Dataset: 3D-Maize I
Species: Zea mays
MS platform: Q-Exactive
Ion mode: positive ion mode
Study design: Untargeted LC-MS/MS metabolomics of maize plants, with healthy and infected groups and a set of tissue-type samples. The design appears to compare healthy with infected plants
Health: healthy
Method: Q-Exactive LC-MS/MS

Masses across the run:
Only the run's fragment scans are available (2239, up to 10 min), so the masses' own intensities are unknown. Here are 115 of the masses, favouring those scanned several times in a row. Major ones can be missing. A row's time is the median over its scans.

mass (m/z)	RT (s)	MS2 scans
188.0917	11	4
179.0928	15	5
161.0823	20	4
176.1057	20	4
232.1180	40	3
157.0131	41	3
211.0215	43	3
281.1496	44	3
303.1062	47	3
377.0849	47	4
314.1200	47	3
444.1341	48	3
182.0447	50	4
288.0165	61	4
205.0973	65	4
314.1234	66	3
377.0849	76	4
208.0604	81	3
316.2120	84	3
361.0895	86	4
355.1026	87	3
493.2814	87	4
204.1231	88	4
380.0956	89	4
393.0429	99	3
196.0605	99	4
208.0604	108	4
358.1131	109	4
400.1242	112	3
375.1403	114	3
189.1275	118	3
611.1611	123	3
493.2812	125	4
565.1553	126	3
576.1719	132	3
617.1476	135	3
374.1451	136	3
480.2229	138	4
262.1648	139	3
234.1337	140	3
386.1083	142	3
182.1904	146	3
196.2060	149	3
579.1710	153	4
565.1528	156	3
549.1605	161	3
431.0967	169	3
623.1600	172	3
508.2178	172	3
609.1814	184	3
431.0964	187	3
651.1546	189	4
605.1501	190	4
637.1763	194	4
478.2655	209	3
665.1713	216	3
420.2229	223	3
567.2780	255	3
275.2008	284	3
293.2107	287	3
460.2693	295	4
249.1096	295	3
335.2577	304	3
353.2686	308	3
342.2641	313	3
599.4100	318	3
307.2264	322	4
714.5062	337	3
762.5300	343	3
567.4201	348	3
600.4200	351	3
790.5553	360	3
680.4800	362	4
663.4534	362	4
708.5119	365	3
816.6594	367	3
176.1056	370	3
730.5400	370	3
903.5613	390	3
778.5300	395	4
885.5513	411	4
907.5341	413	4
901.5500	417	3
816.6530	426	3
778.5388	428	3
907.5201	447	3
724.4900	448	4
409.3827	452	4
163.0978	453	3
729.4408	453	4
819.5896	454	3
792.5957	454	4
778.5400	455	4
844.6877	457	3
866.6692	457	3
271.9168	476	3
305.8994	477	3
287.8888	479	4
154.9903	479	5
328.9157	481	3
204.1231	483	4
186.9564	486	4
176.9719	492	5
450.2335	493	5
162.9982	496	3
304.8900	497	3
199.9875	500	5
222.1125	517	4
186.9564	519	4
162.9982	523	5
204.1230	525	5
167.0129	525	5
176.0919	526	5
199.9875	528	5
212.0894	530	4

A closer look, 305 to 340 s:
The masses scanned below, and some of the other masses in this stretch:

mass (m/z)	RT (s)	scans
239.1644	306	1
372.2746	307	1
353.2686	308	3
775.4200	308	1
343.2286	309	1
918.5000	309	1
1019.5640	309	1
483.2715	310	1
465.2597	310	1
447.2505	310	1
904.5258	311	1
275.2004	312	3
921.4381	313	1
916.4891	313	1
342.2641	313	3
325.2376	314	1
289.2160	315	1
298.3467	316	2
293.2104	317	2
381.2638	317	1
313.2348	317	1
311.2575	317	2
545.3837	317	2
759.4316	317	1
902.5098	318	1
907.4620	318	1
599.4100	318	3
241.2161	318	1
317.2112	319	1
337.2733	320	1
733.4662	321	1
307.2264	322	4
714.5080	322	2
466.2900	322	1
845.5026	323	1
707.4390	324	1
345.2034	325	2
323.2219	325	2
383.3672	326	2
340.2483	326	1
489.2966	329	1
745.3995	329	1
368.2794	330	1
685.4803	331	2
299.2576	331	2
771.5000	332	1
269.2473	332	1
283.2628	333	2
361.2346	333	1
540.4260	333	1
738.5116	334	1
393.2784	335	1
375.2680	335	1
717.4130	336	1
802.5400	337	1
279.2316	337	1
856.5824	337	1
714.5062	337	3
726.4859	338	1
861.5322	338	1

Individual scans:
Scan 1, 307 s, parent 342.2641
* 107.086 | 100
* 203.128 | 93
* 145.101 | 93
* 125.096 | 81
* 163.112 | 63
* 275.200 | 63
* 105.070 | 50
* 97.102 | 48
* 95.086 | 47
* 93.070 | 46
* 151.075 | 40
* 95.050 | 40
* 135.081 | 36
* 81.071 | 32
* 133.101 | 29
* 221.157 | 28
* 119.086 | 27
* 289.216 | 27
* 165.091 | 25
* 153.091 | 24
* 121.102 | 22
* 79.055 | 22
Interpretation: Ion formula C19H36NO4+; adduct and structure open. (p = 0.98).
Peak assignments: 79.055: C6H7+ | 81.071: C6H9+ | 93.070: C7H9+ | 95.050: C6H7O+ | 95.086: C7H11+ | 97.102: C7H13+ | 105.070: C8H9+ | 107.086: C8H11+ | 119.086: C9H11+ | 121.102: C9H13+ | 125.096: C8H13O+ | 133.101: C10H13+ | 135.081: C9H11O+ | 145.101: C11H13+ | 151.075: C9H11O2+ | 153.091: C9H13O2+ | 163.112: C11H15O+ | 165.091: C10H13O2+ | 203.128: C10H19O4+ | 275.200: C18H27O2+ | 289.216: C19H29O2+ (loss of 2 H2O + NH3)

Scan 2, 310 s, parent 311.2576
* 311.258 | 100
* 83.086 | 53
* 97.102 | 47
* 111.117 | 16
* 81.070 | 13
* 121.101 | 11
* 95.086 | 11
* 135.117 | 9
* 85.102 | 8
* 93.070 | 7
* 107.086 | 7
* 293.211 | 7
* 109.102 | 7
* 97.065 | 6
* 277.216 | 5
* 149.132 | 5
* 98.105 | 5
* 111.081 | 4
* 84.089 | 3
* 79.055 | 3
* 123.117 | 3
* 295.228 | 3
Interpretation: Ion formula C19H35O3+; adduct and structure open. (p = 1.00). Class: Glycerolipids.
Peak assignments: 79.055: C6H7+ | 81.070: C6H9+ | 83.086: C6H11+ | 85.102: C6H13+ | 93.070: C7H9+ | 95.086: C7H11+ | 97.065: C6H9O+ | 97.102: C7H13+ | 107.086: C8H11+ | 109.102: C8H13+ | 111.081: C7H11O+ | 111.117: C8H15+ | 121.101: C9H13+ | 123.117: C9H15+ | 135.117: C10H15+ | 149.132: C11H17+ | 277.216: C18H29O2+ | 295.228: C18H31O3+ (loss of CH4) | 311.258: C19H35O3+ precursor

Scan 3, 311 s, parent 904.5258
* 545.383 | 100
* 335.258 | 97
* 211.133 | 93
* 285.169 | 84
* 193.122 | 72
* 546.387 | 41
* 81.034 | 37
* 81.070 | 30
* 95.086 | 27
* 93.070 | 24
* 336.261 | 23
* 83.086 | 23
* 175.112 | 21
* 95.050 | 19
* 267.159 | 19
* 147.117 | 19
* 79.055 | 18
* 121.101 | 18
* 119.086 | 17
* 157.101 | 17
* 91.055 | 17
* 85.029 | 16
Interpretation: C45H78NO17+; most likely C45H74O17 as [M+NH4]+. No structure assigned. (p = 0.95).
Peak assignments: 79.055: C6H7+ | 81.034: C5H5O+ | 81.070: C6H9+ | 83.086: C6H11+ | 85.029: C4H5O2+ | 91.055: C7H7+ | 93.070: C7H9+ | 95.050: C6H7O+ | 95.086: C7H11+ | 119.086: C9H11+ | 121.101: C9H13+ | 147.117: C11H15+ | 157.101: C12H13+ | 175.112: C12H15O+ | 193.122: C12H17O2+ | 211.133: C12H19O3+ | 267.159: C15H23O4+ | 285.169: C15H25O5+ | 335.258: C21H35O3+ | 545.383: C33H53O6+

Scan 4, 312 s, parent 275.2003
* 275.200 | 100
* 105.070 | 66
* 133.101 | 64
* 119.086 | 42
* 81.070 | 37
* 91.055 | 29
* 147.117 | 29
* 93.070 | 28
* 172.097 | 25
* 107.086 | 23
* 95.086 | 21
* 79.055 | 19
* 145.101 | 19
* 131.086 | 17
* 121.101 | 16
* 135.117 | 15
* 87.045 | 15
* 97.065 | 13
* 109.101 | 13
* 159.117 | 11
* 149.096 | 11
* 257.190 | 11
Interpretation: Ion formula C18H27O2+; adduct and structure open. (p = 1.00). Class: Fatty Acyls.
Peak assignments: 79.055: C6H7+ | 81.070: C6H9+ | 87.045: C4H7O2+ | 91.055: C7H7+ | 93.070: C7H9+ | 95.086: C7H11+ | 97.065: C6H9O+ | 105.070: C8H9+ | 107.086: C8H11+ | 109.101: C8H13+ | 119.086: C9H11+ | 121.101: C9H13+ | 131.086: C10H11+ | 133.101: C10H13+ | 135.117: C10H15+ | 145.101: C11H13+ | 147.117: C11H15+ | 149.096: C10H13O+ | 159.117: C12H15+ | 257.190: C18H25O+ (loss of H2O) | 275.200: C18H27O2+ precursor

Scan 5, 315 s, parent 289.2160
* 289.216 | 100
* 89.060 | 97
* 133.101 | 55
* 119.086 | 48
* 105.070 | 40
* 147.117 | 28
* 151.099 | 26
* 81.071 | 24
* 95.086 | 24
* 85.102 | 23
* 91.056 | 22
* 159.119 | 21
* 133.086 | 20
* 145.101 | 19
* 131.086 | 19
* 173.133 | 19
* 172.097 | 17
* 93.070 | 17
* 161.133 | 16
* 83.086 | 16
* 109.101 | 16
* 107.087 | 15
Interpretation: Ion formula C19H29O2+; adduct and structure open. (p = 0.99).
Peak assignments: 81.071: C6H9+ | 83.086: C6H11+ | 85.102: C6H13+ | 93.070: C7H9+ | 95.086: C7H11+ | 105.070: C8H9+ | 109.101: C8H13+ | 119.086: C9H11+ | 131.086: C10H11+ | 133.101: C10H13+ | 145.101: C11H13+ | 147.117: C11H15+ | 161.133: C12H17+ | 173.133: C13H17+ | 289.216: C19H29O2+ precursor

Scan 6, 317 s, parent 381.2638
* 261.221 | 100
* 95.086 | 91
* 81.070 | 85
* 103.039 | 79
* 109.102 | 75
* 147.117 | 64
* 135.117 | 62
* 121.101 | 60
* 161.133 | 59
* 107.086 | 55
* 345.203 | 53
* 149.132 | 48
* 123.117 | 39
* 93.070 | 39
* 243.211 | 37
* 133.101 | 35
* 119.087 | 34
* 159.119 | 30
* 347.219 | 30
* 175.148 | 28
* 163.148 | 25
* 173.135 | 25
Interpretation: Ion formula probably C22H37O5+. (p = 0.56).
Peak assignments: 81.070: C6H9+ | 93.070: C7H9+ | 95.086: C7H11+ | 103.039: C4H7O3+ | 107.086: C8H11+ | 109.102: C8H13+ | 121.101: C9H13+ | 123.117: C9H15+ | 133.101: C10H13+ | 135.117: C10H15+ | 147.117: C11H15+ | 149.132: C11H17+ | 161.133: C12H17+ | 163.148: C12H19+ | 175.148: C13H19+ | 243.211: C18H27+ | 261.221: C18H29O+

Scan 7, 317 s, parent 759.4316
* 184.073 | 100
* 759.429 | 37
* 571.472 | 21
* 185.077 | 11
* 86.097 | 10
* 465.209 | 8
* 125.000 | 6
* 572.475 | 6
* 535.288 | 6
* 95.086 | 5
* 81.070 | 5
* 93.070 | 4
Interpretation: By mass alone: 95.086 C7H11+, 86.097 C5H12N+. No confident formula. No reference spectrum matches.

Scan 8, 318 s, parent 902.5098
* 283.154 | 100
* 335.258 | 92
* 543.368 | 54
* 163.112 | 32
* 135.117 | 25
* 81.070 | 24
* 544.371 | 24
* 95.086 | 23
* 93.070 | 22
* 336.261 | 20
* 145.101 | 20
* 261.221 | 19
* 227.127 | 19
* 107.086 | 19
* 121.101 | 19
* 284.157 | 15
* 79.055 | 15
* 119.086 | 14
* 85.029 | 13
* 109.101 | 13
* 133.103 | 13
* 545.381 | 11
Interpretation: Ion formula C45H76NO17+; adduct and structure open. (p = 0.95).
Peak assignments: 79.055: C6H7+ | 81.070: C6H9+ | 85.029: C4H5O2+ | 93.070: C7H9+ | 95.086: C7H11+ | 107.086: C8H11+ | 109.101: C8H13+ | 119.086: C9H11+ | 121.101: C9H13+ | 135.117: C10H15+ | 145.101: C11H13+ | 163.112: C11H15O+ | 227.127: C12H19O4+ | 261.221: C18H29O+ | 283.154: C15H23O5+ | 335.258: C21H35O3+ | 543.368: C33H51O6+

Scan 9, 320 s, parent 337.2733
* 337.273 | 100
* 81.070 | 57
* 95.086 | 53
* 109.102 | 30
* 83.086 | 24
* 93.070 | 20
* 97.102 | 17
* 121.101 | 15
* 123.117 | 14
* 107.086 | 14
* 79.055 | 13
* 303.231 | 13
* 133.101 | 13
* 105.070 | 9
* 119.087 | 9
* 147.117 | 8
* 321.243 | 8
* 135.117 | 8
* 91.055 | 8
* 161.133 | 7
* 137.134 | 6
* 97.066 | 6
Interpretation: Ion formula C21H37O3+; adduct and structure open. (p = 1.00).
Peak assignments: 79.055: C6H7+ | 81.070: C6H9+ | 83.086: C6H11+ | 91.055: C7H7+ | 93.070: C7H9+ | 95.086: C7H11+ | 97.102: C7H13+ | 105.070: C8H9+ | 107.086: C8H11+ | 109.102: C8H13+ | 121.101: C9H13+ | 123.117: C9H15+ | 133.101: C10H13+ | 135.117: C10H15+ | 147.117: C11H15+ | 161.133: C12H17+ | 303.231: C20H31O2+ | 321.243: C20H33O3+ (loss of CH4) | 337.273: C21H37O3+ precursor

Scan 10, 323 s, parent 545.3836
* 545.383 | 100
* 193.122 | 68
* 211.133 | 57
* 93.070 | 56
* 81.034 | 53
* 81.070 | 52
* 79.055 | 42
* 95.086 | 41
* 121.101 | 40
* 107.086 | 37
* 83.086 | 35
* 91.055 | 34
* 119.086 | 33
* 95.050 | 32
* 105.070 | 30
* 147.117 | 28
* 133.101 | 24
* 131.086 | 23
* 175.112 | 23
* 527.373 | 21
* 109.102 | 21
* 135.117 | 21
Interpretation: Ion formula C33H53O6+; adduct and structure open. (p = 0.94).
Peak assignments: 79.055: C6H7+ | 81.034: C5H5O+ | 81.070: C6H9+ | 83.086: C6H11+ | 91.055: C7H7+ | 93.070: C7H9+ | 95.050: C6H7O+ | 95.086: C7H11+ | 105.070: C8H9+ | 107.086: C8H11+ | 109.102: C8H13+ | 119.086: C9H11+ | 121.101: C9H13+ | 131.086: C10H11+ | 133.101: C10H13+ | 135.117: C10H15+ | 147.117: C11H15+ | 175.112: C12H15O+ | 193.122: C12H17O2+ | 211.133: C12H19O3+ | 527.373: C33H51O5+ (loss of H2O) | 545.383: C33H53O6+ precursor

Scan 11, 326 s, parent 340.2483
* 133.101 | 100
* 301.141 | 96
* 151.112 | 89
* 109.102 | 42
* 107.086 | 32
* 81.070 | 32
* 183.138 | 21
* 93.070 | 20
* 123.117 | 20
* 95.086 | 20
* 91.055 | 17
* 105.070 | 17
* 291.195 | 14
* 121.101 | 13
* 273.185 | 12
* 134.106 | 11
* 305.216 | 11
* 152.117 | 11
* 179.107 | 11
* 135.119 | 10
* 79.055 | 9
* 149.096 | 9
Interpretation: C19H34NO4+; most likely C19H30O4 as [M+NH4]+. No structure assigned. (p = 0.96).
Peak assignments: 79.055: C6H7+ | 81.070: C6H9+ | 91.055: C7H7+ | 93.070: C7H9+ | 95.086: C7H11+ | 105.070: C8H9+ | 107.086: C8H11+ | 109.102: C8H13+ | 121.101: C9H13+ | 123.117: C9H15+ | 133.101: C10H13+ | 149.096: C10H13O+ | 151.112: C10H15O+ | 179.107: C11H15O2+ | 183.138: C11H19O2+ | 273.185: C18H25O2+ | 291.195: C18H27O3+

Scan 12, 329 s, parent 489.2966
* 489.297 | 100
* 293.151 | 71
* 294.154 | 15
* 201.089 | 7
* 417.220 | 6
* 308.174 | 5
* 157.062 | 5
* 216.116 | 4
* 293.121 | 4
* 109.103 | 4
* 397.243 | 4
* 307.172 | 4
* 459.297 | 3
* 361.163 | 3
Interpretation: Ion formula probably C30H42NaO4+. This ion alone may not settle the call. (p = 0.78).
Peak assignments: 157.062: C9H10NaO+ | 201.089: C11H14NaO2+ | 293.151: C18H22NaO2+ | 489.297: C30H42NaO4+ precursor

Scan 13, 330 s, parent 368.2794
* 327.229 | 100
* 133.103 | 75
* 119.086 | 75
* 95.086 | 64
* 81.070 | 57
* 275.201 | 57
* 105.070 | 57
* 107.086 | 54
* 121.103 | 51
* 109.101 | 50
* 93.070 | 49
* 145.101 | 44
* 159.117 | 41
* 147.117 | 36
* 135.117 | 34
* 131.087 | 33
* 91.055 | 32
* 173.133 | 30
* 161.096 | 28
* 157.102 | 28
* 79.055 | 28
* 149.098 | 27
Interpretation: C21H38NO4+; most likely C21H34O4 as [M+NH4]+. No structure assigned. (p = 0.92). Class: Prenol lipids.
Peak assignments: 79.055: C6H7+ | 81.070: C6H9+ | 91.055: C7H7+ | 93.070: C7H9+ | 95.086: C7H11+ | 105.070: C8H9+ | 107.086: C8H11+ | 109.101: C8H13+ | 119.086: C9H11+ | 135.117: C10H15+ | 145.101: C11H13+ | 147.117: C11H15+ | 157.102: C12H13+ | 159.117: C12H15+ | 161.096: C11H13O+ | 173.133: C13H17+ | 275.201: C18H27O2+

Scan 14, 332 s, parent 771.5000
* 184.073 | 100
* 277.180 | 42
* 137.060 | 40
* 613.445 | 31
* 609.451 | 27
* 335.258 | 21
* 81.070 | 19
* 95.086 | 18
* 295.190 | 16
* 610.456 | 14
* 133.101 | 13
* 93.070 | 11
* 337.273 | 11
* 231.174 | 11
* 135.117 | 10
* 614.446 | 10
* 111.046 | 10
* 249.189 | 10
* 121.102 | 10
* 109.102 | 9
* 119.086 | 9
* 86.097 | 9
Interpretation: By mass alone: 135.117 C10H15+, 133.101 C10H13+, 121.102 C9H13+, 119.086 C9H11+, 109.102 C8H13+, 95.086 C7H11+, 93.070 C7H9+, 86.097 C5H12N+, 81.070 C6H9+. No confident formula. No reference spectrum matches.

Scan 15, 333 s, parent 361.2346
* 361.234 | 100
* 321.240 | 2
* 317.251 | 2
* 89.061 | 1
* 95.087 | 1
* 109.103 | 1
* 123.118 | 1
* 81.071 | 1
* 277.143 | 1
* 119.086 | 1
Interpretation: Ion formula probably C20H34NaO4+. This ion alone may not settle the call.

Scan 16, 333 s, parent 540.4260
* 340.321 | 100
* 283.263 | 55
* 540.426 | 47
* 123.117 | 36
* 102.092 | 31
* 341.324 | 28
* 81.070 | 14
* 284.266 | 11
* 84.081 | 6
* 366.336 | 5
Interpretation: C31H58NO6+; most likely C31H57NO6 as [M+H]+. No structure assigned. (p = 0.81). Class: Fatty Acyls.
Chance of each structure for C31H57NO6 [M+H]+: CCCCCCCCCCCCCCCC(=O)OCCN1C(C)(C)CC(OC(=O)CCC(=O)O)CC1(C)C (in silico) (23%) | none of these (77%)
Peak assignments: 81.070: C6H9+ | 84.081: C5H10N+ | 102.092: C5H12NO+ | 123.117: C9H15+ | 283.263: C18H35O2+ | 340.321: C21H42NO2+ | 540.426: C31H58NO6+ precursor

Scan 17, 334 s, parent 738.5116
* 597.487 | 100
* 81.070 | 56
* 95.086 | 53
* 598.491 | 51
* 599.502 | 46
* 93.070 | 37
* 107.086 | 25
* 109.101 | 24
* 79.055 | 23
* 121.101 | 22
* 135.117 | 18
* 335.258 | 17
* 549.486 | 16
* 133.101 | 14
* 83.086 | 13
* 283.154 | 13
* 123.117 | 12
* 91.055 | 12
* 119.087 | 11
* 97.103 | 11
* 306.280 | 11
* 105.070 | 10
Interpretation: Ion formula C41H73NO8P+; adduct and structure open. (p = 0.99). Class: Glycerophospholipids.
Peak assignments: 79.055: C6H7+ | 81.070: C6H9+ | 83.086: C6H11+ | 91.055: C7H7+ | 93.070: C7H9+ | 95.086: C7H11+ | 105.070: C8H9+ | 107.086: C8H11+ | 109.101: C8H13+ | 121.101: C9H13+ | 123.117: C9H15+ | 133.101: C10H13+ | 135.117: C10H15+ | 283.154: C15H23O5+ | 306.280: C20H36NO+ | 335.258: C21H35O3+ | 549.486: C35H65O4+ | 599.502: C39H67O4+

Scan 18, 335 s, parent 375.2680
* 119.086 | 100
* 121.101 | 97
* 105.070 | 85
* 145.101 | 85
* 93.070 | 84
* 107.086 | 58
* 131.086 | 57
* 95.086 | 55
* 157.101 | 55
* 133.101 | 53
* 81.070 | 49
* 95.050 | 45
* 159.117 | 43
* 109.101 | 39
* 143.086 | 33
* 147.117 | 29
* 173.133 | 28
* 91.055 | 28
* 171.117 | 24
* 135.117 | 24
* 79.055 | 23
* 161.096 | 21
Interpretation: Ion formula probably C27H35O+. (p = 0.74).
Chance of each structure: 3-hydroxy-10'-apo-alpha-carotenal, CC(C=CC=O)=CC=CC=C(C)C=CC=C(C)C=CC1C(C)=CC(O)CC1(C)C as [M+H-H2O]+ (13%) | CC(C=CC=O)=CC=CC=C(C)C=CC=C(C)C=CC1C(C)=CC=CC1(C)C as [M+H]+ (in silico) (9%) | none of these (78%)
Peak assignments: 79.055: C6H7+ | 81.070: C6H9+ | 91.055: C7H7+ | 93.070: C7H9+ | 95.050: C6H7O+ | 95.086: C7H11+ | 105.070: C8H9+ | 107.086: C8H11+ | 109.101: C8H13+ | 119.086: C9H11+ | 121.101: C9H13+ | 131.086: C10H11+ | 133.101: C10H13+ | 135.117: C10H15+ | 143.086: C11H11+ | 145.101: C11H13+ | 147.117: C11H15+ | 157.101: C12H13+ | 159.117: C12H15+ | 161.096: C11H13O+ | 171.117: C13H15+ | 173.133: C13H17+

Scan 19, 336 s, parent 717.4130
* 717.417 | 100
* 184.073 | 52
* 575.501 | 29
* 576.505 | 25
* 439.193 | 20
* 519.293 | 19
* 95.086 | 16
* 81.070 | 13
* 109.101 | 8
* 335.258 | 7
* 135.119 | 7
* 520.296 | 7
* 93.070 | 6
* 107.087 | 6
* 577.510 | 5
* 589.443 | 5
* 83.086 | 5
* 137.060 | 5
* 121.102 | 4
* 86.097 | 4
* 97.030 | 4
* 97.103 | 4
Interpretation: By mass alone: 121.102 C9H13+, 109.101 C8H13+, 95.086 C7H11+, 93.070 C7H9+, 86.097 C5H12N+, 83.086 C6H11+, 81.070 C6H9+. No confident formula. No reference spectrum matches.

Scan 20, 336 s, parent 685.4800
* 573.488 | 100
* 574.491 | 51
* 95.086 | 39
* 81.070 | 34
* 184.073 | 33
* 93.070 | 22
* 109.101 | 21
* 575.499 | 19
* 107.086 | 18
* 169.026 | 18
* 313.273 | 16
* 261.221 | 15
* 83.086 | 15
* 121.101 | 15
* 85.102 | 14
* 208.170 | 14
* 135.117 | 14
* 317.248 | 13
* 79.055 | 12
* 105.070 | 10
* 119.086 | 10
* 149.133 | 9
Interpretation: By mass alone: 149.133 C11H17+, 135.117 C10H15+, 121.101 C9H13+, 119.086 C9H11+, 109.101 C8H13+, 107.086 C8H11+, 105.070 C8H9+, 95.086 C7H11+, 93.070 C7H9+, 85.102 C6H13+, 83.086 C6H11+, 81.070 C6H9+, 79.055 C6H7+. No confident formula. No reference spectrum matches.

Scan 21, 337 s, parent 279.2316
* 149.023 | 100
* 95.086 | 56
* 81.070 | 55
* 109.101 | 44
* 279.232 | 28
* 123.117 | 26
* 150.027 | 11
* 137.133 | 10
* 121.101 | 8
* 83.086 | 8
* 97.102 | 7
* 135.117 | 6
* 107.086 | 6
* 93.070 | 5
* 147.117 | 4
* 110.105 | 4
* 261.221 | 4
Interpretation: Ion formula C18H31O2+; adduct and structure open. (p = 1.00). Class: Fatty Acyls.
Peak assignments: 81.070: C6H9+ | 83.086: C6H11+ | 93.070: C7H9+ | 95.086: C7H11+ | 97.102: C7H13+ | 107.086: C8H11+ | 109.101: C8H13+ | 121.101: C9H13+ | 123.117: C9H15+ | 135.117: C10H15+ | 137.133: C10H17+ | 147.117: C11H15+ | 261.221: C18H29O+ (loss of H2O) | 279.232: C18H31O2+ precursor

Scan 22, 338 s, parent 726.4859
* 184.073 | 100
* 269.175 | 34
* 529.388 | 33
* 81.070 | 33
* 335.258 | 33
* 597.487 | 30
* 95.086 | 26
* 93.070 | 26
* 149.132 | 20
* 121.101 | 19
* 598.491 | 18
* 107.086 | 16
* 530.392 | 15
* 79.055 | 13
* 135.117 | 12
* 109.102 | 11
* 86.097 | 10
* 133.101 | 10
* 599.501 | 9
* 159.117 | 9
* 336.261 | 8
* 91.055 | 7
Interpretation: By mass alone: 159.117 C12H15+, 149.132 C11H17+, 135.117 C10H15+, 133.101 C10H13+, 121.101 C9H13+, 109.102 C8H13+, 107.086 C8H11+, 95.086 C7H11+, 93.070 C7H9+, 91.055 C7H7+, 86.097 C5H12N+, 81.070 C6H9+, 79.055 C6H7+. Formula candidates: C43H69NO6P+, score 0.25. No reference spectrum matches.

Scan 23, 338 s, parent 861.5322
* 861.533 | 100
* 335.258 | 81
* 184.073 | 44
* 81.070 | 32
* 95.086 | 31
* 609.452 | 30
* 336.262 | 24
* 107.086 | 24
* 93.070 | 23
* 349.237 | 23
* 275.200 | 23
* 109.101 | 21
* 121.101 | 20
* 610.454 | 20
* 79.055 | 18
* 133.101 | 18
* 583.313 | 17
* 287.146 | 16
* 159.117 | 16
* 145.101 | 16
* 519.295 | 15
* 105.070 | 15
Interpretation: By mass alone: 159.117 C12H15+, 145.101 C11H13+, 133.101 C10H13+, 121.101 C9H13+, 109.101 C8H13+, 107.086 C8H11+, 105.070 C8H9+, 95.086 C7H11+, 93.070 C7H9+, 81.070 C6H9+, 79.055 C6H7+. No confident formula. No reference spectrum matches.

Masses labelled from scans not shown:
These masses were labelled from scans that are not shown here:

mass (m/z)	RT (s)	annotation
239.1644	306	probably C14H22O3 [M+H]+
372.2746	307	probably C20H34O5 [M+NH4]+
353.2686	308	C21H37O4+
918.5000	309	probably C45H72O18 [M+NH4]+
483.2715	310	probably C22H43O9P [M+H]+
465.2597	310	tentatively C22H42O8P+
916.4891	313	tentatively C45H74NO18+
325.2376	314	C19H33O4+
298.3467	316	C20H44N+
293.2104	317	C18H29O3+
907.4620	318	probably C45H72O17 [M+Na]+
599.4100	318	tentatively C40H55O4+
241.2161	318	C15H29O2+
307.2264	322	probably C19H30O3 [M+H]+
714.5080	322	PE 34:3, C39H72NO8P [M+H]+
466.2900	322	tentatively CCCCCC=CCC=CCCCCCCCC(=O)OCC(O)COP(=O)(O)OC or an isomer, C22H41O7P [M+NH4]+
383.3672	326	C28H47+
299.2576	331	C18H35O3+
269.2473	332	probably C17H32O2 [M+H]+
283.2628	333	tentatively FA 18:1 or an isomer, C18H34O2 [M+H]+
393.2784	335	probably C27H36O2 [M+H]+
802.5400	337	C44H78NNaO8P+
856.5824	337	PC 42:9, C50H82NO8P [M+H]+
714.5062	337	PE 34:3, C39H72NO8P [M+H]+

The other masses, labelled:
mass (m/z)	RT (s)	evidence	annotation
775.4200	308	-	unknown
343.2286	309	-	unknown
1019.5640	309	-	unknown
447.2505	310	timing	probably [M+H-2H2O]+ of the molecule that gives 483.2715 (C22H43O9P)
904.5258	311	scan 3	probably C45H74O17 [M+NH4]+
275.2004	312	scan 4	C18H27O2+
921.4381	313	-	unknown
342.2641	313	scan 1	C19H36NO4+
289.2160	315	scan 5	C19H29O2+
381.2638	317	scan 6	tentatively C22H37O5+
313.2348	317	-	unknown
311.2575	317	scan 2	C19H35O3+
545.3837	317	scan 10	C33H53O6+
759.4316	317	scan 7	unknown
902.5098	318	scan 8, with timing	probably [M+NH4]+ of the molecule that gives 907.4620 (C45H72O17)
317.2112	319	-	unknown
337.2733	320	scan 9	C21H37O3+
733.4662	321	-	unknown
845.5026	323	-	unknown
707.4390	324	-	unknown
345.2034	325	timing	probably [M+Na]+ of the molecule that gives 340.2483 (C19H30O4)
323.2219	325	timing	probably [M+H]+ of the molecule that gives 340.2483 (C19H30O4)
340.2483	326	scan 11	probably C19H30O4 [M+NH4]+
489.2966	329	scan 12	tentatively C30H42NaO4+
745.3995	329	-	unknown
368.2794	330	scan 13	probably C21H34O4 [M+NH4]+
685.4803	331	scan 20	unknown
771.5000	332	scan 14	unknown
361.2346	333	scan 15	tentatively C20H34NaO4+
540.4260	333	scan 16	probably C31H57NO6 [M+H]+
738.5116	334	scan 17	C41H73NO8P+
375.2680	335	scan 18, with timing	probably [M+H-H2O]+ of the molecule that gives 393.2784 (C27H36O2)
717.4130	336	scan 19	unknown
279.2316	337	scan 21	C18H31O2+
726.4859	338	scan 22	unknown
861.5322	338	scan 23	unknown

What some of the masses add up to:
- At 310 s, 2 masses probably come from one molecule, C22H43O9P: 483.2715 [M+H]+ and 447.2505 [M+H-2H2O]+.
- At 318 s, 2 masses probably come from one molecule, C45H72O17: 907.4620 [M+Na]+ and 902.5098 [M+NH4]+.
- At 326 s, 3 masses probably come from one molecule, C19H30O4: 340.2483 [M+NH4]+, 323.2219 [M+H]+ and 345.2034 [M+Na]+.
- At 335 s, 2 masses probably come from one molecule, C27H36O2: 393.2784 [M+H]+ and 375.2680 [M+H-H2O]+.